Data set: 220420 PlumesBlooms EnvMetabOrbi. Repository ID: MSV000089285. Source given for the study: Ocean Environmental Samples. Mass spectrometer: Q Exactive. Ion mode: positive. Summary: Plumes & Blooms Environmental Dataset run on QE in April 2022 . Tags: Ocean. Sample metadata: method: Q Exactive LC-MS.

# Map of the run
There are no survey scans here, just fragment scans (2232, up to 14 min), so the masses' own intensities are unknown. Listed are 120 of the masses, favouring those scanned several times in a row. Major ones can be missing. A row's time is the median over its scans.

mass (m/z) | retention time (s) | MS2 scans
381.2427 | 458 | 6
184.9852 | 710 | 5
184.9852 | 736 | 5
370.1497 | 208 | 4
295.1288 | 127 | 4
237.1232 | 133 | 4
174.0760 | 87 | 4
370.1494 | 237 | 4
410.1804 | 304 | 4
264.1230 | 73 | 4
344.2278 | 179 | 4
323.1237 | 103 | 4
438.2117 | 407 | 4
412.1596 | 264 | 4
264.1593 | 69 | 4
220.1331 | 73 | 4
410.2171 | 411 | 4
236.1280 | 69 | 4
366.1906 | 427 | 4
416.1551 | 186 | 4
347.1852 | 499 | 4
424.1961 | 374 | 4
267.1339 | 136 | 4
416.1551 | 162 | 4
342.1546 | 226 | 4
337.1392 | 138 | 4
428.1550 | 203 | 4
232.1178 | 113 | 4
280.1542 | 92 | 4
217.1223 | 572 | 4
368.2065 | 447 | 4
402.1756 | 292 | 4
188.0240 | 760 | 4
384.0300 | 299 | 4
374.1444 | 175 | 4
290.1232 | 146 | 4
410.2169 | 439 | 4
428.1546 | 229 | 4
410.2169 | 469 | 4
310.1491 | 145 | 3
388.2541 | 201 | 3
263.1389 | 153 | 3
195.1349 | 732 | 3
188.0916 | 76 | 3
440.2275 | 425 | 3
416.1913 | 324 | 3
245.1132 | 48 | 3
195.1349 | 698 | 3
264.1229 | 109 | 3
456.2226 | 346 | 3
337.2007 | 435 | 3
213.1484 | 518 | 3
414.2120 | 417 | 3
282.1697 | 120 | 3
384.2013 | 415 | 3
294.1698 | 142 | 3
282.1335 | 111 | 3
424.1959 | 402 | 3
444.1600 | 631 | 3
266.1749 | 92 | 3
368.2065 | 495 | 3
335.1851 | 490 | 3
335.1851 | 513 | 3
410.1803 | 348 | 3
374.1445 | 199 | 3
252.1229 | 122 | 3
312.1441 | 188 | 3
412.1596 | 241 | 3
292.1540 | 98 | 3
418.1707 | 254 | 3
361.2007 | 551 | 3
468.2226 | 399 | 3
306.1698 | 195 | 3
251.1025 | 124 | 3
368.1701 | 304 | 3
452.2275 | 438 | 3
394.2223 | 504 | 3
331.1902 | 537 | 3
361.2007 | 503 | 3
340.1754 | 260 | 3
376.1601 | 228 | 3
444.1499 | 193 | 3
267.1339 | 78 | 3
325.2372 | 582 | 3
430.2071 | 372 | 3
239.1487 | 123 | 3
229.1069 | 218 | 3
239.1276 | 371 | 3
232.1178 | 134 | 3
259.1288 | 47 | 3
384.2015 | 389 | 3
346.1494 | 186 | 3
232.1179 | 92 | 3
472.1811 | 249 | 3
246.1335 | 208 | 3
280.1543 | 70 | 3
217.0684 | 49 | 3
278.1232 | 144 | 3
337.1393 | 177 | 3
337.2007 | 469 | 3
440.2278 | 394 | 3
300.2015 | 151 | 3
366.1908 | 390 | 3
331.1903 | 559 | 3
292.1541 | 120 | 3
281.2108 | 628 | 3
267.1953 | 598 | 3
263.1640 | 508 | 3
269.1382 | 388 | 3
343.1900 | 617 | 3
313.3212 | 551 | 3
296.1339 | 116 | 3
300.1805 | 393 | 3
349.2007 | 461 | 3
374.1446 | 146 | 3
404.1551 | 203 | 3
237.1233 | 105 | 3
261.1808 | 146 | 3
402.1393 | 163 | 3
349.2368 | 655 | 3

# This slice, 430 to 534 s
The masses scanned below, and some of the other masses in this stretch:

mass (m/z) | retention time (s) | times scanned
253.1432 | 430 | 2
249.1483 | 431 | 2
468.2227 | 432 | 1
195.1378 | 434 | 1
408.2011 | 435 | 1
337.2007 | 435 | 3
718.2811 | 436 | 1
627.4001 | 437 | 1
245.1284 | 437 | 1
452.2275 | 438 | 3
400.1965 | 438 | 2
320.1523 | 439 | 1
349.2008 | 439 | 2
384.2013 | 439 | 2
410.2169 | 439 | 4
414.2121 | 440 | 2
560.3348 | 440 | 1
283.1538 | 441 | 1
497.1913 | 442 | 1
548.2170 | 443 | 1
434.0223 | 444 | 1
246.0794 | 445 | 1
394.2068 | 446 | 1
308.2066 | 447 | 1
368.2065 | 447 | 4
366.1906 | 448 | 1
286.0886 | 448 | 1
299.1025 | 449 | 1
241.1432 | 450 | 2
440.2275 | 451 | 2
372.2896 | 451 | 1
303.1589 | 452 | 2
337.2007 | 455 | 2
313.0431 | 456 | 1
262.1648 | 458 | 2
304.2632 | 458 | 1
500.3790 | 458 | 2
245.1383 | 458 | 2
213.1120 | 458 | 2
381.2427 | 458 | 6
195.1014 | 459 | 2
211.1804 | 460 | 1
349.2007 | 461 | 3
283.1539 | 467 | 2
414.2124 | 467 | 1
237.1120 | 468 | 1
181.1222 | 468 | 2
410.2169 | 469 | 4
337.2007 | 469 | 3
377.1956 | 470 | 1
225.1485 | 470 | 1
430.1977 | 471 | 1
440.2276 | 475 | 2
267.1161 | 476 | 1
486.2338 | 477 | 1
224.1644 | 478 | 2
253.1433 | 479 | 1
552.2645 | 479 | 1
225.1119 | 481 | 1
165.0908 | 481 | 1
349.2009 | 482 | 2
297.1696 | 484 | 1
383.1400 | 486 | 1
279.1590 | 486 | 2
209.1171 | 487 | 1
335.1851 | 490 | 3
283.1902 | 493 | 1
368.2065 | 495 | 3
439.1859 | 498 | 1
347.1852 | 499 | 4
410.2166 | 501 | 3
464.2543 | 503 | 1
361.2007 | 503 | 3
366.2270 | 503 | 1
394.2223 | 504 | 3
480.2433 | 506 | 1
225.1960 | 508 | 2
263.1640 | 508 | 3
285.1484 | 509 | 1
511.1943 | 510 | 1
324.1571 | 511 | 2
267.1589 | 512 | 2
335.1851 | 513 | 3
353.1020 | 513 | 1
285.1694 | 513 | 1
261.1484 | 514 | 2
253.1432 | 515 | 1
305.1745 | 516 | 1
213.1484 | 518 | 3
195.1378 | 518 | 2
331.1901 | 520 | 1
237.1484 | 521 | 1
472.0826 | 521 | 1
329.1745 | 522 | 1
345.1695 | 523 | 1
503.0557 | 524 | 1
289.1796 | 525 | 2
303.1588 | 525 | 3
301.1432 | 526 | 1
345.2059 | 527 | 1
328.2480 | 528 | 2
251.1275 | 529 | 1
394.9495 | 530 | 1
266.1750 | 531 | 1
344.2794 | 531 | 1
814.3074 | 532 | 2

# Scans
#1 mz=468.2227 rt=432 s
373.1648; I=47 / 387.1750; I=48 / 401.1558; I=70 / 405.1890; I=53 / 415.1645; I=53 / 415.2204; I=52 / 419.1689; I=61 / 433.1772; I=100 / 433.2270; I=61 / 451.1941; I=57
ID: The ion is C23H34NO9+.
Annotated peaks: 373.1648 = C21H25O6+; 415.2204 = C20H33NO8+•; 419.1689 = C22H27O8+

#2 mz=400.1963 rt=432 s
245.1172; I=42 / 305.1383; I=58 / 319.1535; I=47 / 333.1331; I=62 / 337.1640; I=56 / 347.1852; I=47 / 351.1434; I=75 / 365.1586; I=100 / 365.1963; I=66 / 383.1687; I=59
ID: Likely formula C19H26O8 ([M+NH4]+, ion C19H30NO8+). A better scan would help confirm this.
Annotated peaks: 305.1383 = C17H21O5+; 319.1535 = C18H23O5+; 333.1331 = C18H21O6+; 337.1640 = C18H25O6+ (loss of CH5NO2); 351.1434 = C18H23O7+; 365.1586 = C19H25O7+ (loss of H2O + NH3)

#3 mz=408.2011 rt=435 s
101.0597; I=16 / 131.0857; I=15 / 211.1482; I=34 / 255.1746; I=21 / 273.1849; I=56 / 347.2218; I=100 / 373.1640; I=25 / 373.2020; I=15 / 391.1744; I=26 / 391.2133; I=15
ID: Likely formula C21H26O7 ([M+NH4]+, ion C21H30NO7+).
Annotated peaks: 101.0597 = C5H9O2+; 131.0857 = C10H11+; 211.1482 = C16H19+; 255.1746 = C18H23O+; 273.1849 = C18H25O2+; 373.1640 = C21H25O6+ (loss of H2O + NH3); 391.1744 = C21H27O7+ (loss of NH3)

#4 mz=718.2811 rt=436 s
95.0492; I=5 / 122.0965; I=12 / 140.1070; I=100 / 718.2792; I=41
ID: By mass alone: 140.1070 C8H14NO+, 122.0965 C8H12N+.

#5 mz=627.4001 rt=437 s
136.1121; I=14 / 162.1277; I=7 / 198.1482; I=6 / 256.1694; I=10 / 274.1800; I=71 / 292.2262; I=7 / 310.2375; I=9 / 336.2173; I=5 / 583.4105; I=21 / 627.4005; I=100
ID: Likely formula C36H54N2O7 ([M+H]+, ion C36H55N2O7+).
Annotated peaks: 136.1121 = C9H14N+; 162.1277 = C11H16N+; 198.1482 = C11H20NO2+; 256.1694 = C17H22NO+; 274.1800 = C17H24NO2+; 292.2262 = C18H30NO2+; 310.2375 = C18H32NO3+; 336.2173 = C19H30NO4+; 583.4105 = C35H55N2O5+ (loss of CO2); 627.4005 = precursor

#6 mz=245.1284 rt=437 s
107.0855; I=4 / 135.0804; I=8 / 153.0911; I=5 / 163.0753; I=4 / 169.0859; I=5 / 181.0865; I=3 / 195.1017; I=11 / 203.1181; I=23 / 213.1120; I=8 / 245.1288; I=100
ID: Ion formula probably C14H17N2O2+.
Annotated peaks: 107.0855 = C8H11+; 135.0804 = C9H11O+; 153.0911 = C9H13O2+ (loss of C5H4N2); 163.0753 = C10H11O2+ (loss of C4H6N2); 203.1181 = C12H15N2O+ (loss of C2H2O); 245.1288 = precursor

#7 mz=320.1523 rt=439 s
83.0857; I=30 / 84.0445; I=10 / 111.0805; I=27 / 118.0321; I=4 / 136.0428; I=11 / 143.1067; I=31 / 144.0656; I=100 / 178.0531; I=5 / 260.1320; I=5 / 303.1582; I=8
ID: Likely formula C14H25NO5S ([M+H]+, ion C14H26NO5S+).
Annotated peaks: 83.0857 = C6H11+; 84.0445 = C4H6NO+; 111.0805 = C7H11O+; 118.0321 = C4H8NOS+; 136.0428 = C4H10NO2S+; 143.1067 = C8H15O2+; 144.0656 = C6H10NO3+; 178.0531 = C6H12NO3S+; 260.1320 = C12H22NO3S+ (loss of C2H4O2)

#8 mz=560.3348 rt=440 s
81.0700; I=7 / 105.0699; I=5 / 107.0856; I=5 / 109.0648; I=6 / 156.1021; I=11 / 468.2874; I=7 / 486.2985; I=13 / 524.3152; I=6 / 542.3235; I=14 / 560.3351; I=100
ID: Ion C28H51NO8P+; neutral C28H50NO8P, RDBE 5; structure open.
Annotated peaks: 81.0700 = C6H9+; 105.0699 = C8H9+; 107.0856 = C8H11+; 109.0648 = C7H9O+; 156.1021 = C8H14NO2+; 468.2874 = C25H43NO5P+ (loss of C3H8O3); 486.2985 = C25H45NO6P+ (loss of C3H6O2); 524.3152 = C28H47NO6P+ (loss of 2 H2O); 542.3235 = C28H49NO7P+ (loss of H2O); 560.3351 = precursor

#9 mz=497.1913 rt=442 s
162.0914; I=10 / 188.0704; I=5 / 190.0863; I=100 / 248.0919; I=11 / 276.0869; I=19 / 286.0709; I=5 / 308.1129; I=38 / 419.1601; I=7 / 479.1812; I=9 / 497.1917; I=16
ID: Likely formula C26H28N2O8 ([M+H]+, ion C26H29N2O8+).
Annotated peaks: 162.0914 = C10H12NO+; 188.0704 = C11H10NO2+; 190.0863 = C11H12NO2+; 248.0919 = C13H14NO4+; 276.0869 = C14H14NO5+; 286.0709 = C15H12NO5+; 308.1129 = C15H18NO6+; 419.1601 = C24H23N2O5+ (loss of C2H6O3); 479.1812 = C26H27N2O7+ (loss of H2O); 497.1917 = precursor

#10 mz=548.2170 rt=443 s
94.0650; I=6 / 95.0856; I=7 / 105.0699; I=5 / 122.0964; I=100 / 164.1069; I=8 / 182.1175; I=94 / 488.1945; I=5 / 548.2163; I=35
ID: Candidate ion formulas, none certain: C20H38NO16+ 0.52; C33H30N3O5+ 0.10. Assuming C20H38NO16+: assigned product ions: 182.1175 C10H16NO2+, 164.1069 C10H14NO+, 105.0699 C8H9+, 95.0856 C7H11+.

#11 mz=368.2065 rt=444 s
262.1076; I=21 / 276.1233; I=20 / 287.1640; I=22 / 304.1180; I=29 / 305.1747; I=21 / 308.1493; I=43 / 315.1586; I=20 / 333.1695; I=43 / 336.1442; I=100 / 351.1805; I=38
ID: The ion is C19H30NO6+.
Annotated peaks: 287.1640 = C18H23O3+; 305.1747 = C18H25O4+ (loss of CH5NO2); 308.1493 = C16H22NO5+ (loss of C3H8O); 315.1586 = C19H23O4+ (loss of 2 H2O + NH3); 333.1695 = C19H25O5+ (loss of H2O + NH3); 351.1805 = C19H27O6+ (loss of NH3)

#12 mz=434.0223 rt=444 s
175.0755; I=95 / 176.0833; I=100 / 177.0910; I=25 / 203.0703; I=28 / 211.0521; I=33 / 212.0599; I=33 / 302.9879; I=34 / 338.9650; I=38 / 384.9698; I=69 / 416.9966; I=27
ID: Mass differences fit NH3 to 416.9966. Candidate ion formulas, none certain: C17H18Cl2NO6S+ 0.10.

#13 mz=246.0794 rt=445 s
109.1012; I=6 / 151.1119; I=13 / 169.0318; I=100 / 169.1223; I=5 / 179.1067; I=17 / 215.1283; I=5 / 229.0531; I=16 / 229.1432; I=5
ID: Mass differences fit NH3 to 229.0531. Candidate ion formulas, none certain: C10H16NO4S+ 0.83. Assuming C10H16NO4S+: assigned product ions: 229.0531 C10H13O4S+, 169.0318 C8H9O2S+, 151.1119 C10H15O+, 109.1012 C8H13+.

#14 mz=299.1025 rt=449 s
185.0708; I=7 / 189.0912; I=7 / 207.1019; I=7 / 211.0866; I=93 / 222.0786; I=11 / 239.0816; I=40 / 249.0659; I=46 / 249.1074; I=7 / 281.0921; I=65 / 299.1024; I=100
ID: Likely formula C16H14N2O4 ([M+H]+, ion C16H15N2O4+).
Structure candidates for C16H14N2O4 [M+H]+, most likely first: COC(=O)C(O)CC(=O)c1nccc2c1[nH]c1ccccc12 (in silico): 0.15; none of these: 0.85
Annotated peaks: 185.0708 = C11H9N2O+; 189.0912 = C12H13O2+; 211.0866 = C13H11N2O+ (loss of C3H4O3); 222.0786 = C14H10N2O+•; 239.0816 = C14H11N2O2+ (loss of C2H4O2); 249.0659 = C15H9N2O2+; 281.0921 = C16H13N2O3+ (loss of H2O); 299.1024 = precursor

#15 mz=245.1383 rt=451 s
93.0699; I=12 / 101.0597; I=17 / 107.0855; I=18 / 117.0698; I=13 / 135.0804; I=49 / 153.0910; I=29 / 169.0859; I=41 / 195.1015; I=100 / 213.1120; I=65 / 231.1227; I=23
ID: Likely formula C12H20O5 ([M+H]+, ion C12H21O5+).
Annotated peaks: 93.0699 = C7H9+; 101.0597 = C5H9O2+; 107.0855 = C8H11+; 117.0698 = C9H9+; 135.0804 = C9H11O+; 153.0910 = C9H13O2+ (loss of C3H8O3); 169.0859 = C9H13O3+ (loss of C3H8O2); 195.1015 = C11H15O3+; 213.1120 = C11H17O4+ (loss of CH4O); 231.1227 = C11H19O5+ (loss of CH2)

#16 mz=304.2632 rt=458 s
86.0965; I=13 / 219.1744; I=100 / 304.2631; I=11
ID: Likely formula C20H33NO ([M+H]+, ion C20H34NO+).
Structure candidates for C20H33NO [M+H]+, most likely first: 2,6-ditert-butyl-4-(piperidin-1-ylmethyl)phenol, CC(C)(C)c1cc(CN2CCCCC2)cc(C(C)(C)C)c1O: 0.22; none of these: 0.78
Annotated peaks: 86.0965 = C5H12N+; 219.1744 = C15H23O+ (loss of C5H11N); 304.2631 = precursor

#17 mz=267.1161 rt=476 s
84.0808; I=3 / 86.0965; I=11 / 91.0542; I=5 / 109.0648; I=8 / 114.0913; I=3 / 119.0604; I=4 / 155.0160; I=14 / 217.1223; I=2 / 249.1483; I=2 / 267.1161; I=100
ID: Likely formula C13H18N2O2S ([M+H]+, ion C13H19N2O2S+). Class: Benzene and substituted derivatives.
Structure candidates for C13H18N2O2S [M+H]+, most likely first: Cc1ccc(S(=O)(=O)N=CN2CCCCC2)cc1: 0.13; none of these: 0.87
Annotated peaks: 84.0808 = C5H10N+; 86.0965 = C5H12N+; 91.0542 = C7H7+; 109.0648 = C7H9O+; 114.0913 = C6H12NO+; 119.0604 = C7H7N2+; 155.0160 = C7H7O2S+; 267.1161 = precursor

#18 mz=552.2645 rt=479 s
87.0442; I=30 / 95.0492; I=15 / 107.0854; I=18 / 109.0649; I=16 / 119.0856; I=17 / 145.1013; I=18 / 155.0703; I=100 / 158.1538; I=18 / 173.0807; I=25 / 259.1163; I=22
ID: The ion is C24H42NO13+.
Annotated peaks: 87.0442 = C4H7O2+; 95.0492 = C6H7O+; 107.0854 = C8H11+; 109.0649 = C7H9O+; 119.0856 = C9H11+; 145.1013 = C11H13+; 155.0703 = C8H11O3+; 158.1538 = C9H20NO+; 173.0807 = C8H13O4+

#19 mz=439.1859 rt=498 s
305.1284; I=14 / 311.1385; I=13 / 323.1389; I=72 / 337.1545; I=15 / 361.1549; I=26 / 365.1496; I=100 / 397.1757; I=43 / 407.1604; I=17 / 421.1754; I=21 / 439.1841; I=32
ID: Likely formula C24H26N2O6 ([M+H]+, ion C24H27N2O6+).
Annotated peaks: 305.1284 = C19H17N2O2+; 311.1385 = C18H19N2O3+; 323.1389 = C19H19N2O3+; 337.1545 = C20H21N2O3+; 361.1549 = C22H21N2O3+ (loss of C2H6O3); 365.1496 = C21H21N2O4+ (loss of C3H6O2); 397.1757 = C22H25N2O5+ (loss of C2H2O); 407.1604 = C23H23N2O5+ (loss of CH4O); 421.1754 = C24H25N2O5+ (loss of H2O); 439.1841 = precursor

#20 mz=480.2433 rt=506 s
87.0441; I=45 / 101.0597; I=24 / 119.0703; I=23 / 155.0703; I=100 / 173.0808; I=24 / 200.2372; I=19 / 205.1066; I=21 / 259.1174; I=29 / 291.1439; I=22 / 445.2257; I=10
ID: Likely formula C21H34O11 ([M+NH4]+, ion C21H38NO11+).
Annotated peaks: 87.0441 = C4H7O2+; 101.0597 = C5H9O2+; 119.0703 = C5H11O3+; 155.0703 = C8H11O3+; 173.0808 = C8H13O4+; 200.2372 = C13H30N+; 205.1066 = C9H17O5+; 259.1174 = C12H19O6+; 291.1439 = C13H23O7+

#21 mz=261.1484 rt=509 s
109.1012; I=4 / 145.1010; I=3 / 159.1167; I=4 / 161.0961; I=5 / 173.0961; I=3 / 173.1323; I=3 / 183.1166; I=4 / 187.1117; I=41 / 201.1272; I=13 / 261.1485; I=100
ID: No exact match. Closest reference: Leucodin, CC1=C2C(=O)CC(C)=C2C2OC(=O)C(C)C2CC1 ([M+H]+ 247.1329), shifted by +14.0157 (+CH2). That gives C16H20O3 ([M+H]+). The link is tentative.
Annotated peaks: 109.1012 = C8H13+; 145.1010 = C11H13+; 159.1167 = C12H15+; 161.0961 = C11H13O+; 173.0961 = C12H13O+ (loss of C4H8O2); 173.1323 = C13H17+ (loss of C3H4O3); 183.1166 = C14H15+ (loss of C2H6O3); 187.1117 = C13H15O+ (loss of C3H6O2); 201.1272 = C14H17O+ (loss of C2H4O2); 261.1485 = precursor

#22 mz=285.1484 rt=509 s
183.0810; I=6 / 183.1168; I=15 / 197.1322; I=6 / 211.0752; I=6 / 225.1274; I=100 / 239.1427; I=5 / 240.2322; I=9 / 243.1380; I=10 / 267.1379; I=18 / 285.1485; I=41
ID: The ion is C18H21O3+.
Annotated peaks: 183.0810 = C13H11O+; 183.1168 = C14H15+; 197.1322 = C15H17+ (loss of C3H4O3); 211.0752 = C14H11O2+ (loss of C4H10O); 225.1274 = C16H17O+ (loss of C2H4O2); 239.1427 = C17H19O+ (loss of CH2O2); 243.1380 = C16H19O2+ (loss of C2H2O); 267.1379 = C18H19O2+ (loss of H2O); 285.1485 = precursor

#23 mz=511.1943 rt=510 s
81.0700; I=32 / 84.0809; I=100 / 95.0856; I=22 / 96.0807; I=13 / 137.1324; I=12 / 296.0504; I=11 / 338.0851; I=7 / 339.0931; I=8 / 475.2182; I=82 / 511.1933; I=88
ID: Mass differences fit HCl to 475.2182. By mass alone: 137.1324 C10H17+, 96.0807 C6H10N+, 95.0856 C7H11+, 84.0809 C5H10N+, 81.0700 C6H9+. Commonly read as 84.0809 (lysine or pipecolate immonium), though other structures fit.

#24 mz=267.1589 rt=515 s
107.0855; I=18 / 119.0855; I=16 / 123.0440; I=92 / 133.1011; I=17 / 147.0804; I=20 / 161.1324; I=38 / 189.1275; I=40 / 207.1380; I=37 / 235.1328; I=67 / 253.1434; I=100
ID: The ion is C15H23O4+.
Annotated peaks: 107.0855 = C8H11+; 119.0855 = C9H11+; 123.0440 = C7H7O2+; 133.1011 = C10H13+; 147.0804 = C10H11O+; 161.1324 = C12H17+; 189.1275 = C13H17O+ (loss of C2H6O3); 207.1380 = C13H19O2+ (loss of C2H4O2); 235.1328 = C14H19O3+ (loss of CH4O); 253.1434 = C14H21O4+ (loss of CH2)

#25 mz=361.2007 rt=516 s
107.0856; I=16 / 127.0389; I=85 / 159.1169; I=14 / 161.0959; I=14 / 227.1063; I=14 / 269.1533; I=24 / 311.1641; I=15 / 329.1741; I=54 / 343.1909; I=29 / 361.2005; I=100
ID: The ion is C21H29O5+.
Annotated peaks: 107.0856 = C8H11+; 127.0389 = C6H7O3+; 159.1169 = C12H15+; 161.0959 = C11H13O+; 227.1063 = C15H15O2+; 269.1533 = C18H21O2+ (loss of C3H8O3); 311.1641 = C20H23O3+; 329.1741 = C20H25O4+ (loss of CH4O); 343.1909 = C21H27O4+ (loss of H2O); 361.2005 = precursor

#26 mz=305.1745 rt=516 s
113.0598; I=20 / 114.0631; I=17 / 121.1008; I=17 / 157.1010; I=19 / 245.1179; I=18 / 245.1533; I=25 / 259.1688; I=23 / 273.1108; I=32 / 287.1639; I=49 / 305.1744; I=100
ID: The ion is C18H25O4+.
Annotated peaks: 113.0598 = C6H9O2+; 121.1008 = C9H13+; 157.1010 = C12H13+; 245.1179 = C15H17O3+ (loss of C3H8O); 245.1533 = C16H21O2+ (loss of C2H4O2); 259.1688 = C17H23O2+ (loss of CH2O2); 287.1639 = C18H23O3+ (loss of H2O); 305.1744 = precursor

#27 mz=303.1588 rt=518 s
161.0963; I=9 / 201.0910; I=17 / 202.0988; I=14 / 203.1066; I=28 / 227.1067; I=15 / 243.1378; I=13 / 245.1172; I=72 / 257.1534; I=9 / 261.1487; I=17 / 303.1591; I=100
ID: The ion is C18H23O4+.
Annotated peaks: 161.0963 = C11H13O+; 201.0910 = C13H13O2+; 202.0988 = C13H14O2+•; 203.1066 = C13H15O2+; 227.1067 = C15H15O2+ (loss of C3H8O2); 243.1378 = C16H19O2+ (loss of C2H4O2); 245.1172 = C15H17O3+ (loss of C3H6O); 257.1534 = C17H21O2+ (loss of CH2O2); 261.1487 = C16H21O3+ (loss of C2H2O); 303.1591 = precursor

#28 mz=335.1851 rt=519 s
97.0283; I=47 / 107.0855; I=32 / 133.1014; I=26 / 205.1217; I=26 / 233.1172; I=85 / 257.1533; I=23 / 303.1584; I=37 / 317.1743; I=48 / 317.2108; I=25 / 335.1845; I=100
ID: The ion is C19H27O5+.
Annotated peaks: 97.0283 = C5H5O2+; 107.0855 = C8H11+; 133.1014 = C10H13+; 205.1217 = C13H17O2+; 233.1172 = C14H17O3+; 257.1533 = C17H21O2+ (loss of C2H6O3); 303.1584 = C18H23O4+ (loss of CH4O); 317.1743 = C19H25O4+ (loss of H2O); 335.1845 = precursor

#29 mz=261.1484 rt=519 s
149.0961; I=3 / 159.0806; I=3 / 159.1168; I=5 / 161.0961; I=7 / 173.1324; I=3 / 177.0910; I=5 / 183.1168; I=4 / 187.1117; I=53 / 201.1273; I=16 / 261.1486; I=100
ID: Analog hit: Leucodin | CC1=CC(=O)C2=C(C)CCC3C(C)C(=O)OC3C12 | [M+H]+ | delta +14.0157 | +CH2. Ion C16H21O3+, neutral C16H20O3. Treat the relationship as a lead only.
Annotated peaks: 149.0961 = C10H13O+; 159.0806 = C11H11O+; 159.1168 = C12H15+; 173.1324 = C13H17+ (loss of C3H4O3); 183.1168 = C14H15+ (loss of C2H6O3); 187.1117 = C13H15O+ (loss of C3H6O2); 201.1273 = C14H17O+ (loss of C2H4O2); 261.1486 = precursor

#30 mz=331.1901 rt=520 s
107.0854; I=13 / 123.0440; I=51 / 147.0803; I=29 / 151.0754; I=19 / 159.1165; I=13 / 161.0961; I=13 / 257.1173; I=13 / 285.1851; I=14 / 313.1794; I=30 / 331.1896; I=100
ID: The ion is C20H27O4+.
Annotated peaks: 107.0854 = C8H11+; 123.0440 = C7H7O2+; 147.0803 = C10H11O+; 151.0754 = C9H11O2+; 159.1165 = C12H15+; 161.0961 = C11H13O+; 257.1173 = C16H17O3+ (loss of C4H10O); 285.1851 = C19H25O2+ (loss of CH2O2); 313.1794 = C20H25O3+ (loss of H2O); 331.1896 = precursor

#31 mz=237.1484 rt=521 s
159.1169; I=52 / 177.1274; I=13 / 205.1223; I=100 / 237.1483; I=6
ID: Likely formula C14H20O3 ([M+H]+, ion C14H21O3+).
Annotated peaks: 159.1169 = C12H15+ (loss of C2H6O3); 177.1274 = C12H17O+ (loss of C2H4O2); 205.1223 = C13H17O2+ (loss of CH4O); 237.1483 = precursor

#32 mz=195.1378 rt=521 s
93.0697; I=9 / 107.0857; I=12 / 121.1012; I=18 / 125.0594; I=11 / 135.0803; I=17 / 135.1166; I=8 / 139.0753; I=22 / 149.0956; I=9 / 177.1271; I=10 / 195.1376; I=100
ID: The ion is C12H19O2+.
Annotated peaks: 93.0697 = C7H9+; 107.0857 = C8H11+ (loss of C4H8O2); 121.1012 = C9H13+ (loss of C3H6O2); 125.0594 = C7H9O2+ (loss of C5H10); 135.0803 = C9H11O+ (loss of C3H8O); 135.1166 = C10H15+ (loss of C2H4O2); 139.0753 = C8H11O2+ (loss of C4H8); 149.0956 = C10H13O+ (loss of C2H6O); 177.1271 = C12H17O+ (loss of H2O); 195.1376 = precursor

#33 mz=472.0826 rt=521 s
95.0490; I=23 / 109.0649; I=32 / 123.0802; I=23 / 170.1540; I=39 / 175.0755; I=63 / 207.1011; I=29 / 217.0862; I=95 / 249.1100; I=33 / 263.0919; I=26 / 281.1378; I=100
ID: By mass alone: 170.1540 C10H20NO+, 123.0802 C8H11O+, 109.0649 C7H9O+, 95.0490 C6H7O+.

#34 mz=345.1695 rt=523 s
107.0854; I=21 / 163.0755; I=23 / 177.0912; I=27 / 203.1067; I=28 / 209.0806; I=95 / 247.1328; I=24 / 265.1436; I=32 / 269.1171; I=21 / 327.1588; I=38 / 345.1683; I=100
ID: The ion is C20H25O5+.
Annotated peaks: 107.0854 = C8H11+; 163.0755 = C10H11O2+; 177.0912 = C11H13O2+; 203.1067 = C13H15O2+; 209.0806 = C11H13O4+; 247.1328 = C15H19O3+ (loss of C5H6O2); 265.1436 = C15H21O4+ (loss of C5H4O); 269.1171 = C17H17O3+ (loss of C3H8O2); 327.1588 = C20H23O4+ (loss of H2O); 345.1683 = precursor

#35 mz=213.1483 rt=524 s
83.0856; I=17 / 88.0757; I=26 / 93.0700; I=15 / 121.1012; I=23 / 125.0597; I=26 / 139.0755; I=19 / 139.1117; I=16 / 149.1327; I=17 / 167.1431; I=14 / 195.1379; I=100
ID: Likely formula C12H20O3 ([M+H]+, ion C12H21O3+).
Annotated peaks: 83.0856 = C6H11+; 93.0700 = C7H9+; 121.1012 = C9H13+ (loss of C3H8O3); 125.0597 = C7H9O2+ (loss of C5H12O); 139.0755 = C8H11O2+ (loss of C4H10O); 139.1117 = C9H15O+ (loss of C3H6O2); 149.1327 = C11H17+ (loss of CH2O2 + H2O); 167.1431 = C11H19O+ (loss of CH2O2); 195.1379 = C12H19O2+ (loss of H2O)

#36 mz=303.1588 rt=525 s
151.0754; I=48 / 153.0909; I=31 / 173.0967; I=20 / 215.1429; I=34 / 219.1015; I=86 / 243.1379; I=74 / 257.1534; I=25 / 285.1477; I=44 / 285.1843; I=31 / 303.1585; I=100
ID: The ion is C18H23O4+.
Annotated peaks: 151.0754 = C9H11O2+; 153.0909 = C9H13O2+; 173.0967 = C12H13O+; 215.1429 = C15H19O+ (loss of C3H4O3); 219.1015 = C13H15O3+ (loss of C5H8O); 243.1379 = C16H19O2+ (loss of C2H4O2); 257.1534 = C17H21O2+ (loss of CH2O2); 285.1477 = C18H21O3+ (loss of H2O); 303.1585 = precursor

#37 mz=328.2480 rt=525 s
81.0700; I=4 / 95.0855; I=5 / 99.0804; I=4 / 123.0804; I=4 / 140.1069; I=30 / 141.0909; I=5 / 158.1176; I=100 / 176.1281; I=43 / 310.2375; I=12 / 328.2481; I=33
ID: Level 3: C18H33NO4 | [M+H]+ | CC(C)CC1NC(=O)CCCCCCCC(C)OC(=O)CC1O or isomer.
Annotated peaks: 123.0804 = C8H11O+; 140.1069 = C8H14NO+; 158.1176 = C8H16NO2+; 176.1281 = C8H18NO3+; 310.2375 = C18H32NO3+ (loss of H2O); 328.2481 = precursor

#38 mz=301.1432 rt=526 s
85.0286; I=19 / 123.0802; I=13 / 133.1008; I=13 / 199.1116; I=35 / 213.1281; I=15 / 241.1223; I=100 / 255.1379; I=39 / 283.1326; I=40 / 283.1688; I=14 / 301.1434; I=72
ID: The ion is C18H21O4+.
Annotated peaks: 85.0286 = C4H5O2+; 123.0802 = C8H11O+; 133.1008 = C10H13+; 199.1116 = C14H15O+; 213.1281 = C15H17O+ (loss of C3H4O3); 241.1223 = C16H17O2+ (loss of C2H4O2); 255.1379 = C17H19O2+ (loss of CH2O2); 283.1326 = C18H19O3+ (loss of H2O); 301.1434 = precursor

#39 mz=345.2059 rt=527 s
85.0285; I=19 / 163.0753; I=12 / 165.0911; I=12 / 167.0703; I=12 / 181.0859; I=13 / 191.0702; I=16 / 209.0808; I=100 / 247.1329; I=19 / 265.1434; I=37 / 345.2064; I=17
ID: The ion is C21H29O4+.
Annotated peaks: 85.0285 = C4H5O2+; 163.0753 = C10H11O2+; 165.0911 = C10H13O2+; 167.0703 = C9H11O3+; 181.0859 = C10H13O3+; 191.0702 = C11H11O3+; 209.0808 = C11H13O4+; 247.1329 = C15H19O3+ (loss of C6H10O); 265.1434 = C15H21O4+ (loss of C6H8); 345.2064 = precursor

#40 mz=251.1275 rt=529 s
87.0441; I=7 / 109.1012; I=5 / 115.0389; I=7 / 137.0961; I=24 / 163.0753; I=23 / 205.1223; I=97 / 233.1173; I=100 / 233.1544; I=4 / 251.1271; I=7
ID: Ion formula probably C14H19O4+. Possibly formed in the source.
Annotated peaks: 87.0441 = C4H7O2+; 109.1012 = C8H13+; 115.0389 = C5H7O3+; 137.0961 = C9H13O+; 163.0753 = C10H11O2+ (loss of C4H8O2); 205.1223 = C13H17O2+ (loss of CH2O2); 233.1173 = C14H17O3+ (loss of H2O); 251.1271 = precursor

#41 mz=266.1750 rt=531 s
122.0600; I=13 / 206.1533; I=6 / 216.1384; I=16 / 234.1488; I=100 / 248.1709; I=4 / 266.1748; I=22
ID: The ion is C15H24NO3+.
Annotated peaks: 122.0600 = C7H8NO+; 206.1533 = C13H20NO+ (loss of C2H4O2); 216.1384 = C14H18NO+; 234.1488 = C14H20NO2+ (loss of CH4O); 266.1748 = precursor

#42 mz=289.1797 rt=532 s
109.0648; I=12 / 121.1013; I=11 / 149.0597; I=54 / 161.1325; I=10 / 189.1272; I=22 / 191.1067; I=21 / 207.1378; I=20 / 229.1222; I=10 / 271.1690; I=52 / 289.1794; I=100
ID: The ion is C18H25O3+.
Annotated peaks: 109.0648 = C7H9O+; 121.1013 = C9H13+; 149.0597 = C9H9O2+; 161.1325 = C12H17+; 189.1272 = C13H17O+; 191.1067 = C12H15O2+ (loss of C6H10O); 207.1378 = C13H19O2+ (loss of C5H6O); 229.1222 = C15H17O2+ (loss of C3H8O); 271.1690 = C18H23O2+ (loss of H2O); 289.1794 = precursor

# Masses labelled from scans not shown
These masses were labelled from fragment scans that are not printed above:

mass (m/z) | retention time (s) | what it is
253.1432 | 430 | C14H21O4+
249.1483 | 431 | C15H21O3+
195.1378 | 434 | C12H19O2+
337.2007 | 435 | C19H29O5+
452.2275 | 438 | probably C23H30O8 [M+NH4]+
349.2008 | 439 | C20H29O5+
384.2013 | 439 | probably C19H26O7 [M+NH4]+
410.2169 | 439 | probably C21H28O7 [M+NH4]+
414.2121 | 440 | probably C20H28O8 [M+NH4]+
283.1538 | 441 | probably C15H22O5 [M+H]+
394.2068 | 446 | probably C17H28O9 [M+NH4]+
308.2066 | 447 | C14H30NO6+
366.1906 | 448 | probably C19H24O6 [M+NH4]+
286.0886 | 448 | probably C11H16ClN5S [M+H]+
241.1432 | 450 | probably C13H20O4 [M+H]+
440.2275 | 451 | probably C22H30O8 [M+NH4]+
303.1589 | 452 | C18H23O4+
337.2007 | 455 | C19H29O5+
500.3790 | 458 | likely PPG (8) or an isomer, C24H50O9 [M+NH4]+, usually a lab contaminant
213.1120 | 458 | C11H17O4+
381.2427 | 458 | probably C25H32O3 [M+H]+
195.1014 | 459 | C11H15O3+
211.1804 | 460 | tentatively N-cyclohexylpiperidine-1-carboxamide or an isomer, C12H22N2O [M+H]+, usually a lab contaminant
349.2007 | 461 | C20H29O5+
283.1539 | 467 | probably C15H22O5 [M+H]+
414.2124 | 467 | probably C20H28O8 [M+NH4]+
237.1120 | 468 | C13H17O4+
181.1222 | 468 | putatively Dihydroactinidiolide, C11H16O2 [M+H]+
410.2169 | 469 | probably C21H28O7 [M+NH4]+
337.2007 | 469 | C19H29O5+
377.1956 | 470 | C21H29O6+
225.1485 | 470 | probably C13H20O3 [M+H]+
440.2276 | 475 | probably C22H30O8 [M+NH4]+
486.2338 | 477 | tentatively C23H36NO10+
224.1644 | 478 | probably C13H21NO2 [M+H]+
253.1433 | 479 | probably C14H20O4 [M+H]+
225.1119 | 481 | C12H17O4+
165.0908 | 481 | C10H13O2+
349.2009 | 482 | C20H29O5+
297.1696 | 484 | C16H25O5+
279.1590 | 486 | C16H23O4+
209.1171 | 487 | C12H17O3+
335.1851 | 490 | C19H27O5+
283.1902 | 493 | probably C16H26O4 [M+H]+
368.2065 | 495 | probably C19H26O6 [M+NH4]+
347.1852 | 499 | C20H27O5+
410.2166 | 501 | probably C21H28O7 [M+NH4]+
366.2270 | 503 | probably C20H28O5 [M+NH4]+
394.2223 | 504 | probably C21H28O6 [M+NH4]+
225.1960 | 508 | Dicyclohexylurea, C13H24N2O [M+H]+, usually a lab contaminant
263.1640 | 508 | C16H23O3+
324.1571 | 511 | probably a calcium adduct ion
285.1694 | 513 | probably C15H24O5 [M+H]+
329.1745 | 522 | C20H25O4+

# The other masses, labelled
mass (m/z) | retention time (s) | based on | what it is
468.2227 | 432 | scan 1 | C23H34NO9+
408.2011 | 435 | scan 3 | probably C21H26O7 [M+NH4]+
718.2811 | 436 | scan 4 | not assigned
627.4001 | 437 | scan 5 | probably C36H54N2O7 [M+H]+
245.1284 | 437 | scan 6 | tentatively C14H17N2O2+
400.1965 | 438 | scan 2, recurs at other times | probably C19H26O8 [M+NH4]+ (perhaps background, or a peak's tail)
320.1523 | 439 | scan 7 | probably C14H25NO5S [M+H]+
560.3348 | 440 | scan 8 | C28H51NO8P+
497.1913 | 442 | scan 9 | probably C26H28N2O8 [M+H]+
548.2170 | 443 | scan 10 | not assigned
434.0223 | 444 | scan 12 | not assigned
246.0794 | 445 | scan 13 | not assigned
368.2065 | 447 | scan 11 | C19H30NO6+
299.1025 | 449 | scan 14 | probably C16H14N2O4 [M+H]+
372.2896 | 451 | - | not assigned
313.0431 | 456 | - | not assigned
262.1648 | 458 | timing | probably [M+NH4]+ of the molecule that gives 245.1383 (C12H20O5)
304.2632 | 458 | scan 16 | probably C20H33NO [M+H]+
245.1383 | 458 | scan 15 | probably C12H20O5 [M+H]+
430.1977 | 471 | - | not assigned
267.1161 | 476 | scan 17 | probably C13H18N2O2S [M+H]+
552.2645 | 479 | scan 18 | C24H42NO13+
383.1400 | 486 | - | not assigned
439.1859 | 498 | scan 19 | probably C24H26N2O6 [M+H]+
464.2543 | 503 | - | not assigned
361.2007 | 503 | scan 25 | C21H29O5+
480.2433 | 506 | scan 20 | probably C21H34O11 [M+NH4]+
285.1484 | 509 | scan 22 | C18H21O3+
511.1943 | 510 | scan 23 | not assigned
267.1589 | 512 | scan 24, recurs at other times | C15H23O4+ (perhaps background, or a peak's tail)
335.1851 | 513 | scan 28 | C19H27O5+
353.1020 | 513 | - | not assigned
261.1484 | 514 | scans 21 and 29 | probably C16H20O3 [M+H]+
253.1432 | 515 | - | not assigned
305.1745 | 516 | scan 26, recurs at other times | C18H25O4+ (perhaps background, or a peak's tail)
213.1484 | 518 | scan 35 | probably C12H20O3 [M+H]+
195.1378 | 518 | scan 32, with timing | probably [M+H-H2O]+ of the molecule that gives 213.1484 (C12H20O3)
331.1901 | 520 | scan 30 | C20H27O4+
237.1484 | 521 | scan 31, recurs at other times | probably C14H20O3 [M+H]+ (perhaps background, or a peak's tail)
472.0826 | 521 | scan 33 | not assigned
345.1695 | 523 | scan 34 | C20H25O5+
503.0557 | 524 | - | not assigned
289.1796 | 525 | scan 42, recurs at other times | C18H25O3+ (perhaps background, or a peak's tail)
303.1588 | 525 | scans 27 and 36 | C18H23O4+
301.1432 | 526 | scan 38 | C18H21O4+
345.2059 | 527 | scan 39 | C21H29O4+
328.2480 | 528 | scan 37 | tentatively CC(C)CC1NC(=O)CCCCCCCC(C)OC(=O)CC1O or an isomer, C18H33NO4 [M+H]+
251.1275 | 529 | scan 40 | tentatively C14H19O4+
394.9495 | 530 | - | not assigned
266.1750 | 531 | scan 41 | C15H24NO3+
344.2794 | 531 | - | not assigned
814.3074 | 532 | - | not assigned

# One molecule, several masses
- At 458 s, 2 masses probably come from one molecule, C12H20O5: 245.1383 [M+H]+ and 262.1648 [M+NH4]+.
- At 518 s, 2 masses probably come from one molecule, C12H20O3: 213.1484 [M+H]+ and 195.1378 [M+H-H2O]+.